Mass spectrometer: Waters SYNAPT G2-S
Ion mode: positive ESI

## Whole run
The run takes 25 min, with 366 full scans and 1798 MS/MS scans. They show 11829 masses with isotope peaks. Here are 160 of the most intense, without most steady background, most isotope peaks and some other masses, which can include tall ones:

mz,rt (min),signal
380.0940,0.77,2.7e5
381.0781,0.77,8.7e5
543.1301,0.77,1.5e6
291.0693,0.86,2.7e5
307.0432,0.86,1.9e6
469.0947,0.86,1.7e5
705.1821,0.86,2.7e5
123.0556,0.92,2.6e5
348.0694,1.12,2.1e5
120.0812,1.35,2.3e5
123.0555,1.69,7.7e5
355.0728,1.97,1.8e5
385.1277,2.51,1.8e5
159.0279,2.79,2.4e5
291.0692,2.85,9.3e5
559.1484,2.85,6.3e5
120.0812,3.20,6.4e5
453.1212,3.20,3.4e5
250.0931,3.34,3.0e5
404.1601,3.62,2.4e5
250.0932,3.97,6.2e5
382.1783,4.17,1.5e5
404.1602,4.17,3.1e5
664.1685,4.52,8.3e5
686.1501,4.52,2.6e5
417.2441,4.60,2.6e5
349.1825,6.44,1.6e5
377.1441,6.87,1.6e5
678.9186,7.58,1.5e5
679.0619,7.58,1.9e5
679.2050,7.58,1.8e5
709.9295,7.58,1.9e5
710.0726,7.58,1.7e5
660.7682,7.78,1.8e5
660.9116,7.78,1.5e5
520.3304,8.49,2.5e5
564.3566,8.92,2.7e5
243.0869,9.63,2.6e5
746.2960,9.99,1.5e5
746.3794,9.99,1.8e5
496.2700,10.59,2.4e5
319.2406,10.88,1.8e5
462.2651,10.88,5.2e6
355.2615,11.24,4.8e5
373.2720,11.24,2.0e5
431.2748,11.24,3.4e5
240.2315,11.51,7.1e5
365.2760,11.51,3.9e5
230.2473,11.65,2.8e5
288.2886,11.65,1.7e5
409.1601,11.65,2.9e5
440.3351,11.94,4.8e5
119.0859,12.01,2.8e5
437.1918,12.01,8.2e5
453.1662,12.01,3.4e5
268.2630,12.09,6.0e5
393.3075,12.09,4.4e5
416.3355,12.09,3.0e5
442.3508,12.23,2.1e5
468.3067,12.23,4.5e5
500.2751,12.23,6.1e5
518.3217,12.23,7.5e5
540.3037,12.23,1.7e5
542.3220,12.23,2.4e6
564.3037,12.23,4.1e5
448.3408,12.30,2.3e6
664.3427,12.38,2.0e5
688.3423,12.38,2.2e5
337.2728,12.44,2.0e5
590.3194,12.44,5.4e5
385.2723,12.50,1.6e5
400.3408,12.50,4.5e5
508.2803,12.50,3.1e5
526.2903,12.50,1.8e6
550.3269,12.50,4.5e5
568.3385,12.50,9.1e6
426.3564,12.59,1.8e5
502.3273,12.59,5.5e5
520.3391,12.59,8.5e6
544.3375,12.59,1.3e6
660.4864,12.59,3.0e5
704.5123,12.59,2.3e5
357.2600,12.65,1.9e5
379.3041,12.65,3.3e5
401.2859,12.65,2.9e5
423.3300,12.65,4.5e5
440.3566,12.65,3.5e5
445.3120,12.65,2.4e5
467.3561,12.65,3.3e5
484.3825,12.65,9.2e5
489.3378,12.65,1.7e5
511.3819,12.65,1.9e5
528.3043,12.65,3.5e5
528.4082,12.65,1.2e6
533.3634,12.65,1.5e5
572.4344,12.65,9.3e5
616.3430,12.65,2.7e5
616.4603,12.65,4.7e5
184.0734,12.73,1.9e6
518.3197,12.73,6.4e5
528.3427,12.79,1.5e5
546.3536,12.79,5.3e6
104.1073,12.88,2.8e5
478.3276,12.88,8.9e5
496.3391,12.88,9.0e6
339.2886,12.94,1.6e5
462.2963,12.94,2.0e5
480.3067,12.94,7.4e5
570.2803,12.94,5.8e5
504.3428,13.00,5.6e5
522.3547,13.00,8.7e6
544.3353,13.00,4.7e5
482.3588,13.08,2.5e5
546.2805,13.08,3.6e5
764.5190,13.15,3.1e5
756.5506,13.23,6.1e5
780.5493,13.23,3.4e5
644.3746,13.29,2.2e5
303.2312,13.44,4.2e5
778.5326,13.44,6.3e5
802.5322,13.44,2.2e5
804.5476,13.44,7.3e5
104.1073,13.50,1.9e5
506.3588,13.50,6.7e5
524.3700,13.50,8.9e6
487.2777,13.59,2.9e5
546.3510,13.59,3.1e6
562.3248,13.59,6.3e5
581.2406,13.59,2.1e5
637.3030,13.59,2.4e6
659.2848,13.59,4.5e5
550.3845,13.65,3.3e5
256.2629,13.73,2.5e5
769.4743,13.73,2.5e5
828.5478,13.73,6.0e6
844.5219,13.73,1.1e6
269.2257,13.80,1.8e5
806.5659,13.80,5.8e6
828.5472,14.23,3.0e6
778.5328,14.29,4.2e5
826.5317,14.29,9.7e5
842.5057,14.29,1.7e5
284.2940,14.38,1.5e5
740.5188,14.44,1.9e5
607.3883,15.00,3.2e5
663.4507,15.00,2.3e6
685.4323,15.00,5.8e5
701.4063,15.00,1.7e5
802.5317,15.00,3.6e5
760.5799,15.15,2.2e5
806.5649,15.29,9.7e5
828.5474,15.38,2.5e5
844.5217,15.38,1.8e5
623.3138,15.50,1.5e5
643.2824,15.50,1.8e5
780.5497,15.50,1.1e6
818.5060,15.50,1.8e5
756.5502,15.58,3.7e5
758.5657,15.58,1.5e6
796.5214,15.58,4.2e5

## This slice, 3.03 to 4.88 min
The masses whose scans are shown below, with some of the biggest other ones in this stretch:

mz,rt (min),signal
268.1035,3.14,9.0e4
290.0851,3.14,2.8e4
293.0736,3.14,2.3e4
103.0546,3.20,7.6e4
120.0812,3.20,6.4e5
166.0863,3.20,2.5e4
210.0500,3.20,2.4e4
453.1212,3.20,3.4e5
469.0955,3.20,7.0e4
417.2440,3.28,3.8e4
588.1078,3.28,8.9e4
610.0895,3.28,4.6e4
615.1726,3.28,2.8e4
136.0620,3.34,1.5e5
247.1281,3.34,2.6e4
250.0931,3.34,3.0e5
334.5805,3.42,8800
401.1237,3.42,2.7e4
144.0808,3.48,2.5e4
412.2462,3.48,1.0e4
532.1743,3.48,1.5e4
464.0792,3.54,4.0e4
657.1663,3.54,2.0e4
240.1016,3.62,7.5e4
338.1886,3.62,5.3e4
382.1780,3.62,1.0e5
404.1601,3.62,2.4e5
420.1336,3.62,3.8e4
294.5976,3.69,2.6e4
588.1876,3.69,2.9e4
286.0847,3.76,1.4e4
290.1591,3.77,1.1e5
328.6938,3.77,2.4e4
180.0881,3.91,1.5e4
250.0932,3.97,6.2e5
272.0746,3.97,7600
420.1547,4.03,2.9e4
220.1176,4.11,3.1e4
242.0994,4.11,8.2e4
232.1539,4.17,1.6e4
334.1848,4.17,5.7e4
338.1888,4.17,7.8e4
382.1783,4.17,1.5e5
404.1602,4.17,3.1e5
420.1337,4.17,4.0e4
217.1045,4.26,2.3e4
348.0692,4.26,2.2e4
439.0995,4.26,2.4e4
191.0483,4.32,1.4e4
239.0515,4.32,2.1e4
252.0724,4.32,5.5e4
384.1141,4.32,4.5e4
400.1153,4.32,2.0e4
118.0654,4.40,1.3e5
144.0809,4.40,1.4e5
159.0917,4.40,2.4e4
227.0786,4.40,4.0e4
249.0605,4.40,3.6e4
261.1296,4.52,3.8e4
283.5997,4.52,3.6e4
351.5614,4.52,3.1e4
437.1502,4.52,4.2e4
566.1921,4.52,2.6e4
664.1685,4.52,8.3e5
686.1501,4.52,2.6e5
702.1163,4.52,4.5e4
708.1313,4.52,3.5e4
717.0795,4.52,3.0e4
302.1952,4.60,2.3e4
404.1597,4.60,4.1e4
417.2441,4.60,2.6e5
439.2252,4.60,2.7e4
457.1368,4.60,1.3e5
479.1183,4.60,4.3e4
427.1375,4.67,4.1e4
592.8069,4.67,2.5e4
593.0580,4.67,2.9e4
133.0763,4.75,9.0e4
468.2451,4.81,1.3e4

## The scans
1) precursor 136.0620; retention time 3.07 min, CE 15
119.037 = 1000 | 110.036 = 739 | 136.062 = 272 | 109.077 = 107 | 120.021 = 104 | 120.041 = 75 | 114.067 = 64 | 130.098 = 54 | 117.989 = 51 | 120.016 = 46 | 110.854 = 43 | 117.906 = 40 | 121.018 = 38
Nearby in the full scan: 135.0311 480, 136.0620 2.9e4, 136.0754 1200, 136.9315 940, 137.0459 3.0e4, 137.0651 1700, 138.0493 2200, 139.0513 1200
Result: Ion formula C3H11N3OP+; adduct and structure open. May be an in-source fragment. (p = 0.98).
Peak formulas, by exact mass:
  119.037 = C3H8N2OP+ (loss of NH3)

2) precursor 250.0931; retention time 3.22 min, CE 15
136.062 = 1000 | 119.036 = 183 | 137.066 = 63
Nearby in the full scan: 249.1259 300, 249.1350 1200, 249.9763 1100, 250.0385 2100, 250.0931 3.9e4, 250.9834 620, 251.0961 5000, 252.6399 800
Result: Tentative composition C10H12N5O3+. This ion alone may not settle the call. (p = 0.75).
Peak formulas, by exact mass:
  119.036 = C5H3N4+
  136.062 = C5H6N5+

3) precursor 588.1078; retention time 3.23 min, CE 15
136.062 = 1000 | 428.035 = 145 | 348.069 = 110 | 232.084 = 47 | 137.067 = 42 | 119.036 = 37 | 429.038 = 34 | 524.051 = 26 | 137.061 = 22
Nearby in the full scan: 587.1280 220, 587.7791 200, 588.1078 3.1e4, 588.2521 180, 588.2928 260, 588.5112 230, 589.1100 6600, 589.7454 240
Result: Tentatively CCOC1OC(COP(=O)(O)OP(=O)(O)OCC2OC(n3cnc4c(N)ncnc43)C(O)C2O)C(O)C1O or a related isomer (C17H27N5O14P2, [M+H]+). (p = 0.55). Likely class: Purine nucleotides.
Peak formulas, by exact mass:
  136.062 = C5H6N5+

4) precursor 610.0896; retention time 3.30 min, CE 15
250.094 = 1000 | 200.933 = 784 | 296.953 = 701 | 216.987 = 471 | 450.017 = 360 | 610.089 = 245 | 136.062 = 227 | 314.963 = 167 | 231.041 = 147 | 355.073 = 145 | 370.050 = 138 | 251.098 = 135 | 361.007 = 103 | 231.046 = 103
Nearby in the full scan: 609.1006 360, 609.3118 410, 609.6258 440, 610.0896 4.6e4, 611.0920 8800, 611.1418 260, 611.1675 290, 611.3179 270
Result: Appears at about the same time as scan 3, and the two masses fit one molecule, C17H27N5O14P2, as [M+H]+ there and [M+Na]+ here. Tentatively CCOC1OC(COP(=O)(O)OP(=O)(O)OCC2OC(n3cnc4c(N)ncnc43)C(O)C2O)C(O)C1O or a related isomer (C17H27N5O14P2, [M+Na]+). (p = 0.55). Likely class: Purine nucleotides.
Peak formulas, by exact mass:
  136.062 = C5H6N5+
  610.089 = C17H27N5NaO14P2+ (precursor)

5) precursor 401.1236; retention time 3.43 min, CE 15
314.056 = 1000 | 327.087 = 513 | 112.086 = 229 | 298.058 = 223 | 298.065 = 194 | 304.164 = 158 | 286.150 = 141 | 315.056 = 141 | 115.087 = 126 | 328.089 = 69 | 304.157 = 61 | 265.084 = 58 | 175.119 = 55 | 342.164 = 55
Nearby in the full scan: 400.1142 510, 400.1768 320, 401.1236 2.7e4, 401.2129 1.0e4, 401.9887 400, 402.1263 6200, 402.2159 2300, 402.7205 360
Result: By mass alone: 115.087 C5H11N2O+, 112.086 C5H10N3+.

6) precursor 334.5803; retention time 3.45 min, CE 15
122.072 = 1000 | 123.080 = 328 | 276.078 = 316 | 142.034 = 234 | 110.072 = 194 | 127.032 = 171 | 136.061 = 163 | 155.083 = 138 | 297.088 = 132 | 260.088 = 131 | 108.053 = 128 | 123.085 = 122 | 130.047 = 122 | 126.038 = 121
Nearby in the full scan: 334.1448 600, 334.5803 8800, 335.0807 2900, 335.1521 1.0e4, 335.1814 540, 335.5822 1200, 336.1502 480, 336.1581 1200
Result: Unknown. The spectrum may be mixed.

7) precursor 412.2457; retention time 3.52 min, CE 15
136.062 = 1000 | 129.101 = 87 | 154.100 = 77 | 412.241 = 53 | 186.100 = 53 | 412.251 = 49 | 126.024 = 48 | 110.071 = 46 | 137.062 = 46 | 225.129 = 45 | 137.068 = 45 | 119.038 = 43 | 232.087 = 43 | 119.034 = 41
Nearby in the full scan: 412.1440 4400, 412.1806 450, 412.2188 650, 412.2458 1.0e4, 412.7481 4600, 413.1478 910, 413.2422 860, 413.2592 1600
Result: Likely multiply charged ion. This ion alone may not settle the call. (p = 0.90) The spectrum may be mixed.

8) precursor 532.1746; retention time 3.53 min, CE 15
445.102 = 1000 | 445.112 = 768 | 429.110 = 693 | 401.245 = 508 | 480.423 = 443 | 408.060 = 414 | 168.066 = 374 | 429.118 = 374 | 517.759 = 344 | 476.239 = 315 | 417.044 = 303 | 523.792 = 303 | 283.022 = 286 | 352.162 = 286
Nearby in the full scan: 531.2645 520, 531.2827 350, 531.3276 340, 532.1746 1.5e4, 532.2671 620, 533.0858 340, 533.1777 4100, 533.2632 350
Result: By mass alone: 168.066 C8H10NO3+.

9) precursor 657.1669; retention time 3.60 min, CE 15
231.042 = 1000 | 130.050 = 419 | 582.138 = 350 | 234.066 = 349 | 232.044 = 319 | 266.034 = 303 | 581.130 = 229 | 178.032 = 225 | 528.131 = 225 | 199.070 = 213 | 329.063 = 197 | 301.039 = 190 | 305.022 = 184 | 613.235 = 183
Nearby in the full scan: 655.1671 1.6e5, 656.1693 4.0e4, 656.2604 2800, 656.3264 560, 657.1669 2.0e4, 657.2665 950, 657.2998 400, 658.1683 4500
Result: Losses from the precursor: C2H5NO2 to 582.138. By mass alone: 130.050 C5H8NO3+.

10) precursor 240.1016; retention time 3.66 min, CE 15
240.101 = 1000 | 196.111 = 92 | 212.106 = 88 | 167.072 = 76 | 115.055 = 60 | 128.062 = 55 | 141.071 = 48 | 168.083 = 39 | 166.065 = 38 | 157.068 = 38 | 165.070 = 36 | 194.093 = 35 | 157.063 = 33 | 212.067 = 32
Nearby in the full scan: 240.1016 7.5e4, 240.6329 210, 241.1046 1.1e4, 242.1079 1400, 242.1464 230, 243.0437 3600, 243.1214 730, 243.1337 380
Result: Likely calcium adduct ion: CaC9H18N3O2+. (p = 0.54)

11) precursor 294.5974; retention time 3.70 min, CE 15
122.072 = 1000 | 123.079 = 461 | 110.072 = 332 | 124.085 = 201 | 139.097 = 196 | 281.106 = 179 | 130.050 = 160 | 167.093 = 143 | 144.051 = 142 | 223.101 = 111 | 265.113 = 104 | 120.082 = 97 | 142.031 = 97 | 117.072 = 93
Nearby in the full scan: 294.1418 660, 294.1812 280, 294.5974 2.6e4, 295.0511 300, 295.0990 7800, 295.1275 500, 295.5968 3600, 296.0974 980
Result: Not annotated.

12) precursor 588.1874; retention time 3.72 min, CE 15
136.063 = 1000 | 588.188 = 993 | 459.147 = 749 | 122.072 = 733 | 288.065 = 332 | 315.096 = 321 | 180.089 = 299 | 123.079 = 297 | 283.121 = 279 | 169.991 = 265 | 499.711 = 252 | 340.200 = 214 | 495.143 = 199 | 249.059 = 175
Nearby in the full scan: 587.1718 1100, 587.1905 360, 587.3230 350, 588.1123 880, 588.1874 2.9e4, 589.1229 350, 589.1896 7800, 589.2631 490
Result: Likely formula C22H33N7O8S2 ([M+H]+, ion C22H34N7O8S2+). This scan alone may not settle the call. (p = 0.81).
Ranked candidates for C22H33N7O8S2 [M+H]+:
  0.12 CC(=C(CCO)SSCC(NC(=O)CCC(N)C(=O)O)C(=O)NCC(=O)O)N(C=O)Cc1cnc(C)nc1N (in silico)
  0.88 other
Peak formulas, by exact mass:
  122.072 = C6H8N3+
  123.079 = C6H9N3+•
  136.063 = C5H6N5+
  169.991 = C6H4NO3S+
  180.089 = C7H10N5O+
  459.147 = C17H27N6O5S2+
  495.143 = C20H25N5O8S+•
  588.188 = C22H34N7O8S2+ (precursor)

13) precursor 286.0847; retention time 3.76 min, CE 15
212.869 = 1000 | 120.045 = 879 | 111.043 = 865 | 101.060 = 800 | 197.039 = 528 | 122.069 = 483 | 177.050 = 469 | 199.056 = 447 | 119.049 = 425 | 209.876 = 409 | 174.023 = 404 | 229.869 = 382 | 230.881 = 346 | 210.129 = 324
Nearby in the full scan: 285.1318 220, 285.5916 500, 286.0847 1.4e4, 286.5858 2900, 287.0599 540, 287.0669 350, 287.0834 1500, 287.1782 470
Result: By mass alone: 101.060 C5H9O2+.

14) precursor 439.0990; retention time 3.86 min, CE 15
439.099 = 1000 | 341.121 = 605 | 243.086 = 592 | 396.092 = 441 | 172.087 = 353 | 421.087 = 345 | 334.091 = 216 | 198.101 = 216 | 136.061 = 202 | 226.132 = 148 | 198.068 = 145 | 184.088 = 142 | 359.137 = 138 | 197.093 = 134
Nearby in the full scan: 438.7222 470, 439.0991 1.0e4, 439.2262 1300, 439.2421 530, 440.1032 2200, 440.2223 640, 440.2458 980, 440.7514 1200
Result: By mass alone: 172.087 C10H10N3+.

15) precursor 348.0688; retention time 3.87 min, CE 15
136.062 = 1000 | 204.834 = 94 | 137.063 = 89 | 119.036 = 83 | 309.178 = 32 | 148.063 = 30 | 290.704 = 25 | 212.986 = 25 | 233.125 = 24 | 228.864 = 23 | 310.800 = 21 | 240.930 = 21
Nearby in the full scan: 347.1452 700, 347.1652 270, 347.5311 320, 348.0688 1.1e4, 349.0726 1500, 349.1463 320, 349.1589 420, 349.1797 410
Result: Likely formula C10H14N5O7P ([M+H]+, ion C10H15N5O7P+). (p = 0.87). Likely class: Purine nucleotides.
Ranked candidates for C10H14N5O7P [M+H]+:
  0.07 2'-Deoxyguanosine 5'-monophosphate, Nc1nc(O)c2ncn(C3CC(O)C(COP(=O)(O)O)O3)c2n1
  0.03 2'-Adenylic acid, Nc1ncnc2c1ncn2C1OC(CO)C(O)C1OP(=O)(O)O
  0.03 N=c1ncn(C2OC(COP(=O)(O)O)C(O)C2O)c2nc[nH]c12
  0.87 other

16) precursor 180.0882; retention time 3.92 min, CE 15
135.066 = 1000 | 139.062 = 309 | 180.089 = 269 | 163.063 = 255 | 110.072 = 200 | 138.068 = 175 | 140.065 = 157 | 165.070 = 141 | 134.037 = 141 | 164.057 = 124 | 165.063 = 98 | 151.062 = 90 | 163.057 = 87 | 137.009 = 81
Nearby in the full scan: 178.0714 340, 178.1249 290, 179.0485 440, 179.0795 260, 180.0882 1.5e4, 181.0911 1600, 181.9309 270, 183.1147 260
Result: Tentative composition C7H10N5O+. This scan alone may not settle the call.

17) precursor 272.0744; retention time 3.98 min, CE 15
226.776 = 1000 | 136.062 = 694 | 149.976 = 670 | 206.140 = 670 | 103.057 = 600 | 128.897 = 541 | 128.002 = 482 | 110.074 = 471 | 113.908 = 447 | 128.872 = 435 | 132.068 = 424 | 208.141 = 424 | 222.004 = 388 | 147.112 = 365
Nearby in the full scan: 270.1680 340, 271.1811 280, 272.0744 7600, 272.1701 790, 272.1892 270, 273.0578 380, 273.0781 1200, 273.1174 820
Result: Tentative composition C10H11N5NaO3+. This ion alone may not settle the call. Much of the strong signal is not assigned to this ion.

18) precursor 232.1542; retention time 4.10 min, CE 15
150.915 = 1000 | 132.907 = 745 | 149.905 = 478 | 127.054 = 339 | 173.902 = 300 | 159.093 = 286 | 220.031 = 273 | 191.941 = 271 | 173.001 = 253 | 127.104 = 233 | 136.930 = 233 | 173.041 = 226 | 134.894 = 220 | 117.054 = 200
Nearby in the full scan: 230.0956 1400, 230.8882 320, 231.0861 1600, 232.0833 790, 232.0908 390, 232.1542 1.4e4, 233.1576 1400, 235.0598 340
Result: Unassigned.

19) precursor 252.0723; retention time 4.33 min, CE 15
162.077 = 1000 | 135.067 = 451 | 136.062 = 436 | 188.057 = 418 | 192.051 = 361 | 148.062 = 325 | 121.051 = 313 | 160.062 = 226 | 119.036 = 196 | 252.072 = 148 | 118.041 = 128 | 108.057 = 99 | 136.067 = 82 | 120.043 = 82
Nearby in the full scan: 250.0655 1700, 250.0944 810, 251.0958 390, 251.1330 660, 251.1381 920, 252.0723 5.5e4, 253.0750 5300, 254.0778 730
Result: Likely formula C9H9N5O4 ([M+H]+, ion C9H10N5O4+). (p = 0.97). Likely class: Carboxylic acids and derivatives.
Ranked candidates for C9H9N5O4 [M+H]+:
  0.32 2-(9H-purin-6-ylamino)butanedioic acid, O=C(O)CC(Nc1ncnc2[nH]cnc12)C(=O)O
  0.04 O=C(O)CC(N=c1ncnc2[nH][nH]cc1-2)C(=O)O (in silico)
  0.64 other
Peak formulas, by exact mass:
  119.036 = C5H3N4+
  121.051 = C5H5N4+
  135.067 = C6H7N4+
  136.062 = C5H6N5+
  160.062 = C7H6N5+ (loss of C2H4O4)
  162.077 = C7H8N5+ (loss of C2H2O4)
  188.057 = C8H6N5O+ (loss of CH2O2 + H2O)
  192.051 = C7H6N5O2+ (loss of C2H4O2)
  252.072 = C9H10N5O4+ (precursor)

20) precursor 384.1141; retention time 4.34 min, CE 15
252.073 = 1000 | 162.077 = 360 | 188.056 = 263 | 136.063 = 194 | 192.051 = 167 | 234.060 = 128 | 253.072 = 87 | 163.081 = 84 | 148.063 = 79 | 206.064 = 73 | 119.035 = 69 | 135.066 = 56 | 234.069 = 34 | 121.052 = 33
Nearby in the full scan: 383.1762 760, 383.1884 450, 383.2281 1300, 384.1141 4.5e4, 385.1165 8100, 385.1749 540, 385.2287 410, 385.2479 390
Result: [M+H]+ of S-N6-succinyladenosine (C14H17N5O8); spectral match. O=C(O)CC(Nc1ncnc2c1ncn2C1OC(CO)C(O)C1O)C(=O)O. Class: Purine nucleosides.
Peak formulas, by exact mass:
  119.035 = C5H3N4+
  136.063 = C7H8N2O+•
  148.063 = C6H6N5+
  234.060 = C6H10N4O6+•
  252.073 = C9H10N5O4+ (piece *n1cnc2c(NC(CC(=O)O)C(=O)O)ncnc21)

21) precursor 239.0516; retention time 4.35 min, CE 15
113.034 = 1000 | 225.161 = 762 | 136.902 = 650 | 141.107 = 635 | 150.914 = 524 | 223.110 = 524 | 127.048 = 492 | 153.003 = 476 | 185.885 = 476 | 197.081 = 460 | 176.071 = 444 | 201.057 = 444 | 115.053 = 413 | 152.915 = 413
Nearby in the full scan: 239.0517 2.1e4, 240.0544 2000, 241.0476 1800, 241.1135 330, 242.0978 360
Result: No confident match or formula.

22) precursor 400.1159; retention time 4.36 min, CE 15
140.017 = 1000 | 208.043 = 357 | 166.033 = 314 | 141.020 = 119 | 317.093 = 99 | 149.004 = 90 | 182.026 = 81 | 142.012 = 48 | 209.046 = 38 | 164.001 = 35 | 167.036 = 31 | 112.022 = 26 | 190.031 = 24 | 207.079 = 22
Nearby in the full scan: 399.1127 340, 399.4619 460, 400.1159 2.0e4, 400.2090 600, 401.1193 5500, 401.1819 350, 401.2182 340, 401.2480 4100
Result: Likely formula C16H21N3O7S ([M+H]+, ion C16H22N3O7S+). (p = 0.94). Likely class: Carboxylic acids and derivatives.
Ranked candidates for C16H21N3O7S [M+H]+:
  0.51 CC(=O)Nc1ccc(O)c(SCC(NC(=O)CCC(N)C(=O)O)C(=O)O)c1
  0.49 other
Peak formulas, by exact mass:
  140.017 = C6H6NOS+
  166.033 = C8H8NOS+
  208.043 = C10H10NO2S+

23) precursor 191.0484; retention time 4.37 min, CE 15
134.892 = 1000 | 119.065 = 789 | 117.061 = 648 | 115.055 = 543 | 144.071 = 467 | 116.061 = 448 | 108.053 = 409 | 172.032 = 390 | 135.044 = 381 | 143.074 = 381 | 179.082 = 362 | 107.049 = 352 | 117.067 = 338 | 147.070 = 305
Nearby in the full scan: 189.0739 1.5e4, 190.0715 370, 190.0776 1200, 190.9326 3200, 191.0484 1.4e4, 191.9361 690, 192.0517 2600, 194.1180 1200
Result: By mass alone: 115.055 C9H7+.

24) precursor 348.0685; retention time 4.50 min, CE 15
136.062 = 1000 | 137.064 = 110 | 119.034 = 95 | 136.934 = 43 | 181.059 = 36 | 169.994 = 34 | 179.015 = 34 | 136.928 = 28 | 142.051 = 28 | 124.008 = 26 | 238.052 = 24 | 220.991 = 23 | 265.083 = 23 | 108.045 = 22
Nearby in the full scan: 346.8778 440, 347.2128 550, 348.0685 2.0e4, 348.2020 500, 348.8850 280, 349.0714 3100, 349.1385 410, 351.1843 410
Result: Likely adenosine 5'-monophosphate, Nc1ncnc2c1ncn2C1OC(COP(=O)(O)O)C(O)C1O or a close isomer (C10H14N5O7P, [M+H]+). (p = 0.80).
Ranked candidates for C10H14N5O7P [M+H]+:
  0.27 adenosine 5'-monophosphate, Nc1ncnc2c1ncn2C1OC(COP(=O)(O)O)C(O)C1O
  0.05 3'-AMP, Nc1ncnc2c1ncn2C1OC(CO)C(OP(=O)(O)O)C1O
  0.04 2'-Adenylic acid, Nc1ncnc2c1ncn2C1OC(CO)C(O)C1OP(=O)(O)O
  0.64 other
Peak formulas, by exact mass:
  119.034 = C4H7O4+
  136.062 = C5H6N5+

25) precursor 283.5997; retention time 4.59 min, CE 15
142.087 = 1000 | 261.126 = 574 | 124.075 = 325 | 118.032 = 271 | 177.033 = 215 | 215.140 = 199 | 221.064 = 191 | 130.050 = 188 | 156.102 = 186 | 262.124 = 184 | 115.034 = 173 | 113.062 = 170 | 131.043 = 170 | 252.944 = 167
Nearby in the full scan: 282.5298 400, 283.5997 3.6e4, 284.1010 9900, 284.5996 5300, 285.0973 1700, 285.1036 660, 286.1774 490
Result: Unknown.

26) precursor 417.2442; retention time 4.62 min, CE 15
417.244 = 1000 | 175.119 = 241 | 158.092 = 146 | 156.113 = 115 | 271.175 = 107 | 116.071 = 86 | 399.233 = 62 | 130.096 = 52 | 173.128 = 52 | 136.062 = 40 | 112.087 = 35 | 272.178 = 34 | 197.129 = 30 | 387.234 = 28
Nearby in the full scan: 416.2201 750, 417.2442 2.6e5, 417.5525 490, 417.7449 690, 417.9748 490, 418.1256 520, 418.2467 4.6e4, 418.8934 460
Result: Likely formula C17H32N6O6 ([M+H]+, ion C17H33N6O6+). (p = 0.97). Likely class: Polypeptides.
Peak formulas, by exact mass:
  112.087 = C5H10N3+
  116.071 = C5H10NO2+
  136.062 = C5H6N5+
  156.113 = C7H14N3O+
  158.092 = C6H12N3O2+
  173.128 = C8H17N2O2+
  175.119 = C6H15N4O2+
  197.129 = C10H17N2O2+
  387.234 = C16H31N6O5+ (loss of CH2O)
  417.244 = C17H33N6O6+ (precursor)

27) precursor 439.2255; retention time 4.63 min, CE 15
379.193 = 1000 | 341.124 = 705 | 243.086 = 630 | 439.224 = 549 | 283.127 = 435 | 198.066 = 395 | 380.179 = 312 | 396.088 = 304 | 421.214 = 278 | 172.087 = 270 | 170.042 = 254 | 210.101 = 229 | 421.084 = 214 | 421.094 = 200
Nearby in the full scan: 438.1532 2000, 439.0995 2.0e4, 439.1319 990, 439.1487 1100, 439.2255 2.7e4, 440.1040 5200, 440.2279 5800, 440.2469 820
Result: Elutes with scan 26, and together they fit one molecule, C17H32N6O6, as [M+H]+ there and [M+Na]+ here. So this ion is probably C17H32N6NaO6+.

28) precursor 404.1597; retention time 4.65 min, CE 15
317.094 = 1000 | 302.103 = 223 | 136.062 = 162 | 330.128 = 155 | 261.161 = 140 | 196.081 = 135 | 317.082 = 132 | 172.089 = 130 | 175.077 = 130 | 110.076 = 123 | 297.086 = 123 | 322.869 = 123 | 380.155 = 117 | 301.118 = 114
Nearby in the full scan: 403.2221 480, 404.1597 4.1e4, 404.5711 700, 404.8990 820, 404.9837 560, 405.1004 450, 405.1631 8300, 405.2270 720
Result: Unassigned.

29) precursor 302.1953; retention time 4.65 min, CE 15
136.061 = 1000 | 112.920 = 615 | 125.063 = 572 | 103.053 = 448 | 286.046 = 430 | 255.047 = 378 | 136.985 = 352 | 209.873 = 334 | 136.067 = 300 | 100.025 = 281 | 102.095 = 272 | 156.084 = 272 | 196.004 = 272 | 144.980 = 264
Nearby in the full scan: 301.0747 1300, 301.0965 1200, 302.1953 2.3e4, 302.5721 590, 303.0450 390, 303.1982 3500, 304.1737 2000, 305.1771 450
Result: No annotation.

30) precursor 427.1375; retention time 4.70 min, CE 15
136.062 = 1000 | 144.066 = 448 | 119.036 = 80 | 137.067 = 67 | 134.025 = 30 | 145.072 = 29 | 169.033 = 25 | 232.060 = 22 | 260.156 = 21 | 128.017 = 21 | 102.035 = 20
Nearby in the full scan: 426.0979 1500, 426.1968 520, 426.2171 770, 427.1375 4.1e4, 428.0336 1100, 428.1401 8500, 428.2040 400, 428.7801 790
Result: Likely formula C16H22N6O6S ([M+H]+, ion C16H23N6O6S+). (p = 0.95). Likely class: 5'-deoxyribonucleosides.
Ranked candidates for C16H22N6O6S [M+H]+:
  0.21 CC(=O)NC(CCSCC1OC(n2cnc3c(N)ncnc32)C(O)C1O)C(=O)O (in silico)
  0.79 other
Peak formulas, by exact mass:
  119.036 = C5H3N4+
  136.062 = C5H6N5+
  144.066 = C6H10NO3+

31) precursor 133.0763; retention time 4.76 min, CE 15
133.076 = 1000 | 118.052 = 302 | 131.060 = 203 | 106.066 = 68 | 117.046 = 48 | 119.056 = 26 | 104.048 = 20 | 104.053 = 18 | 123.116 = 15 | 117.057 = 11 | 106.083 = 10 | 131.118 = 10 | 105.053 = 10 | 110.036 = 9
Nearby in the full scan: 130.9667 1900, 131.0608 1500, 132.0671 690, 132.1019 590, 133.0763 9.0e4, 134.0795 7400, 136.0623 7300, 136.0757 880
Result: Likely formula C8H8N2 ([M+H]+, ion C8H9N2+). (p = 0.97).
Ranked candidates for C8H8N2 [M+H]+:
  0.40 5-Methylbenzimidazole, Cc1ccc2nc[nH]c2c1
  0.08 4-methyl-1H-benzimidazole, Cc1cccc2[nH]cnc12
  0.52 other
Peak formulas, by exact mass:
  106.066 = C7H8N+ (loss of HCN)
  117.046 = C7H5N2+ (loss of CH4)
  118.052 = C7H6N2+•
  133.076 = C8H9N2+ (precursor)

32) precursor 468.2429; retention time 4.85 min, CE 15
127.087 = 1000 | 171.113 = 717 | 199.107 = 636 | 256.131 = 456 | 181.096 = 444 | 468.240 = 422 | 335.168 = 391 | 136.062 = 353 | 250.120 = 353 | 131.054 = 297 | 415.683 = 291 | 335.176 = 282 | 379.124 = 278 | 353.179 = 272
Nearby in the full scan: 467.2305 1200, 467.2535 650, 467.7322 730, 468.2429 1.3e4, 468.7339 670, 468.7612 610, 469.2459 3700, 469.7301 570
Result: By mass alone: 136.062 C5H6N5+, 127.087 C6H11N2O+. Commonly read as 136.062 (protonated adenine), though other structures fit.

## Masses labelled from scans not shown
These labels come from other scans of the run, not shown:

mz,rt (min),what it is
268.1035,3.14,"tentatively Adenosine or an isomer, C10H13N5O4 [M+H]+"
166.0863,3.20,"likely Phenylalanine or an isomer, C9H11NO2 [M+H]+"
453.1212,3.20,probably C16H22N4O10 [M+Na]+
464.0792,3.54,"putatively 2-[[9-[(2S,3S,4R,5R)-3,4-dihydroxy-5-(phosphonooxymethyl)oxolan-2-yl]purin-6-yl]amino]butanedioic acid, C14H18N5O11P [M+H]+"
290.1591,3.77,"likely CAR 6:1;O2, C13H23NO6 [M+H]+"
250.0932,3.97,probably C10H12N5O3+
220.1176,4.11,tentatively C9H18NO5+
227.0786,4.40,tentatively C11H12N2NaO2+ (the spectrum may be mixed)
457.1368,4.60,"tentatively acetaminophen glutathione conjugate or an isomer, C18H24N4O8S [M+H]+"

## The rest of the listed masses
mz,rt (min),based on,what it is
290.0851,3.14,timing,probably [M+Na]+ of the molecule that gives 268.1035 (tentatively Adenosine or an isomer)
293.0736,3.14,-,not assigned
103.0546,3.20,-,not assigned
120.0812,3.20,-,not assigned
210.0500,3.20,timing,probably [M+2Na-H]+ of the molecule that gives 166.0863 (likely Phenylalanine or an isomer)
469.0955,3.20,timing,probably [M+K]+ of the molecule that gives 453.1212 (C16H22N4O10)
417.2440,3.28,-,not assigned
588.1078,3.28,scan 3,"tentatively CCOC1OC(COP(=O)(O)OP(=O)(O)OCC2OC(n3cnc4c(N)ncnc43)C(O)C2O)C(O)C1O or an isomer, C17H27N5O14P2 [M+H]+"
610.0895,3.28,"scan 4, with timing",probably [M+Na]+ of the molecule that gives 588.1078 (C17H27N5O14P2)
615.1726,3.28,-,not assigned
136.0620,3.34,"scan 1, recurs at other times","probably C3H11N3OP+ (perhaps background, or a peak's tail)"
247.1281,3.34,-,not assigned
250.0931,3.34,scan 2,tentatively C10H12N5O3+
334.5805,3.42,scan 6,not assigned
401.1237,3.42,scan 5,not assigned
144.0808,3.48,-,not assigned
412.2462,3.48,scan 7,probably a multiply charged ion
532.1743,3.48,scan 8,not assigned
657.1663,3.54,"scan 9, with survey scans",probably an isotope peak of 655.1670
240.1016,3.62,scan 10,probably a calcium adduct ion
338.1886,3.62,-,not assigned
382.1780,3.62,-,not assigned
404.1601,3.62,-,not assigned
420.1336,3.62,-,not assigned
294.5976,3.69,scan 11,not assigned
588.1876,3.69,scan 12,probably C22H33N7O8S2 [M+H]+
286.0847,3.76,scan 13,not assigned
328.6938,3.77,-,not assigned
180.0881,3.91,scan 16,tentatively C7H10N5O+
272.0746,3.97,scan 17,tentatively C10H11N5NaO3+ (the spectrum may be mixed)
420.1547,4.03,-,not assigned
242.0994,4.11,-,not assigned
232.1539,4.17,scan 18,not assigned
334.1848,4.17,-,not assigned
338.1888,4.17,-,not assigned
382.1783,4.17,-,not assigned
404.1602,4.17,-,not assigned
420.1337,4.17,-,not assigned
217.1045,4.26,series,"likely an ethoxylated polymer, in a series with steps of C2H4O"
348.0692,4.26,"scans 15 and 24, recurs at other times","likely adenosine 5'-monophosphate or an isomer, C10H14N5O7P [M+H]+ (perhaps background, or a peak's tail)"
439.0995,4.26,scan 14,not assigned
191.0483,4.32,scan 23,not assigned
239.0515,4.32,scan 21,not assigned
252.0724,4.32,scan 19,probably C9H9N5O4 [M+H]+
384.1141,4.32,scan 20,"putatively S-N6-succinyladenosine, C14H17N5O8 [M+H]+"
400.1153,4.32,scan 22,probably C16H21N3O7S [M+H]+
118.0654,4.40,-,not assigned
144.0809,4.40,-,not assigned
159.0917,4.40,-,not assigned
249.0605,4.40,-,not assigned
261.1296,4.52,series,"likely an ethoxylated polymer, in a series with steps of C2H4O"
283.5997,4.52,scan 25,not assigned
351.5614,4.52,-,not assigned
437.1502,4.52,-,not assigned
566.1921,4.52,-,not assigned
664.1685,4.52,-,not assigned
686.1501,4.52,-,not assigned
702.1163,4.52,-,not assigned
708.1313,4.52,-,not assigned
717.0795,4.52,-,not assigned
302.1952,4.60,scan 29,not assigned
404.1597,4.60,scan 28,not assigned
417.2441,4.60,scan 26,probably C17H32N6O6 [M+H]+
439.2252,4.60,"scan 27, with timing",probably [M+Na]+ of the molecule that gives 417.2441 (C17H32N6O6)
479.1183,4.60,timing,probably [M+Na]+ of the molecule that gives 457.1368 (tentatively acetaminophen glutathione conjugate or an isomer)
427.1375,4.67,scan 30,probably C16H22N6O6S [M+H]+
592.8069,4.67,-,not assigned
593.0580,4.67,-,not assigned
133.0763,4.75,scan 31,probably C8H8N2 [M+H]+
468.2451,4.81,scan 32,not assigned

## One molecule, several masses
- At 3.14 min, 2 masses probably come from one molecule, tentatively Adenosine or an isomer (C10H13N5O4): 268.1035 [M+H]+ and 290.0851 [M+Na]+.
- At 3.20 min, 2 masses probably come from one molecule, likely Phenylalanine or an isomer (C9H11NO2): 166.0863 [M+H]+ and 210.0500 [M+2Na-H]+.
- At 3.20 min, 2 masses probably come from one molecule, C16H22N4O10: 453.1212 [M+Na]+ and 469.0955 [M+K]+.
- At 3.28 min, 2 masses probably come from one molecule, tentatively CCOC1OC(COP(=O)(O)OP(=O)(O)OCC2OC(n3cnc4c(N)ncnc43)C(O)C2O)C(O)C1O or an isomer (C17H27N5O14P2): 588.1078 [M+H]+ and 610.0895 [M+Na]+.
- At 4.60 min, 2 masses probably come from one molecule, tentatively acetaminophen glutathione conjugate or an isomer (C18H24N4O8S): 457.1368 [M+H]+ and 479.1183 [M+Na]+.
- At 4.60 min, 2 masses probably come from one molecule, C17H32N6O6: 417.2441 [M+H]+ and 439.2252 [M+Na]+.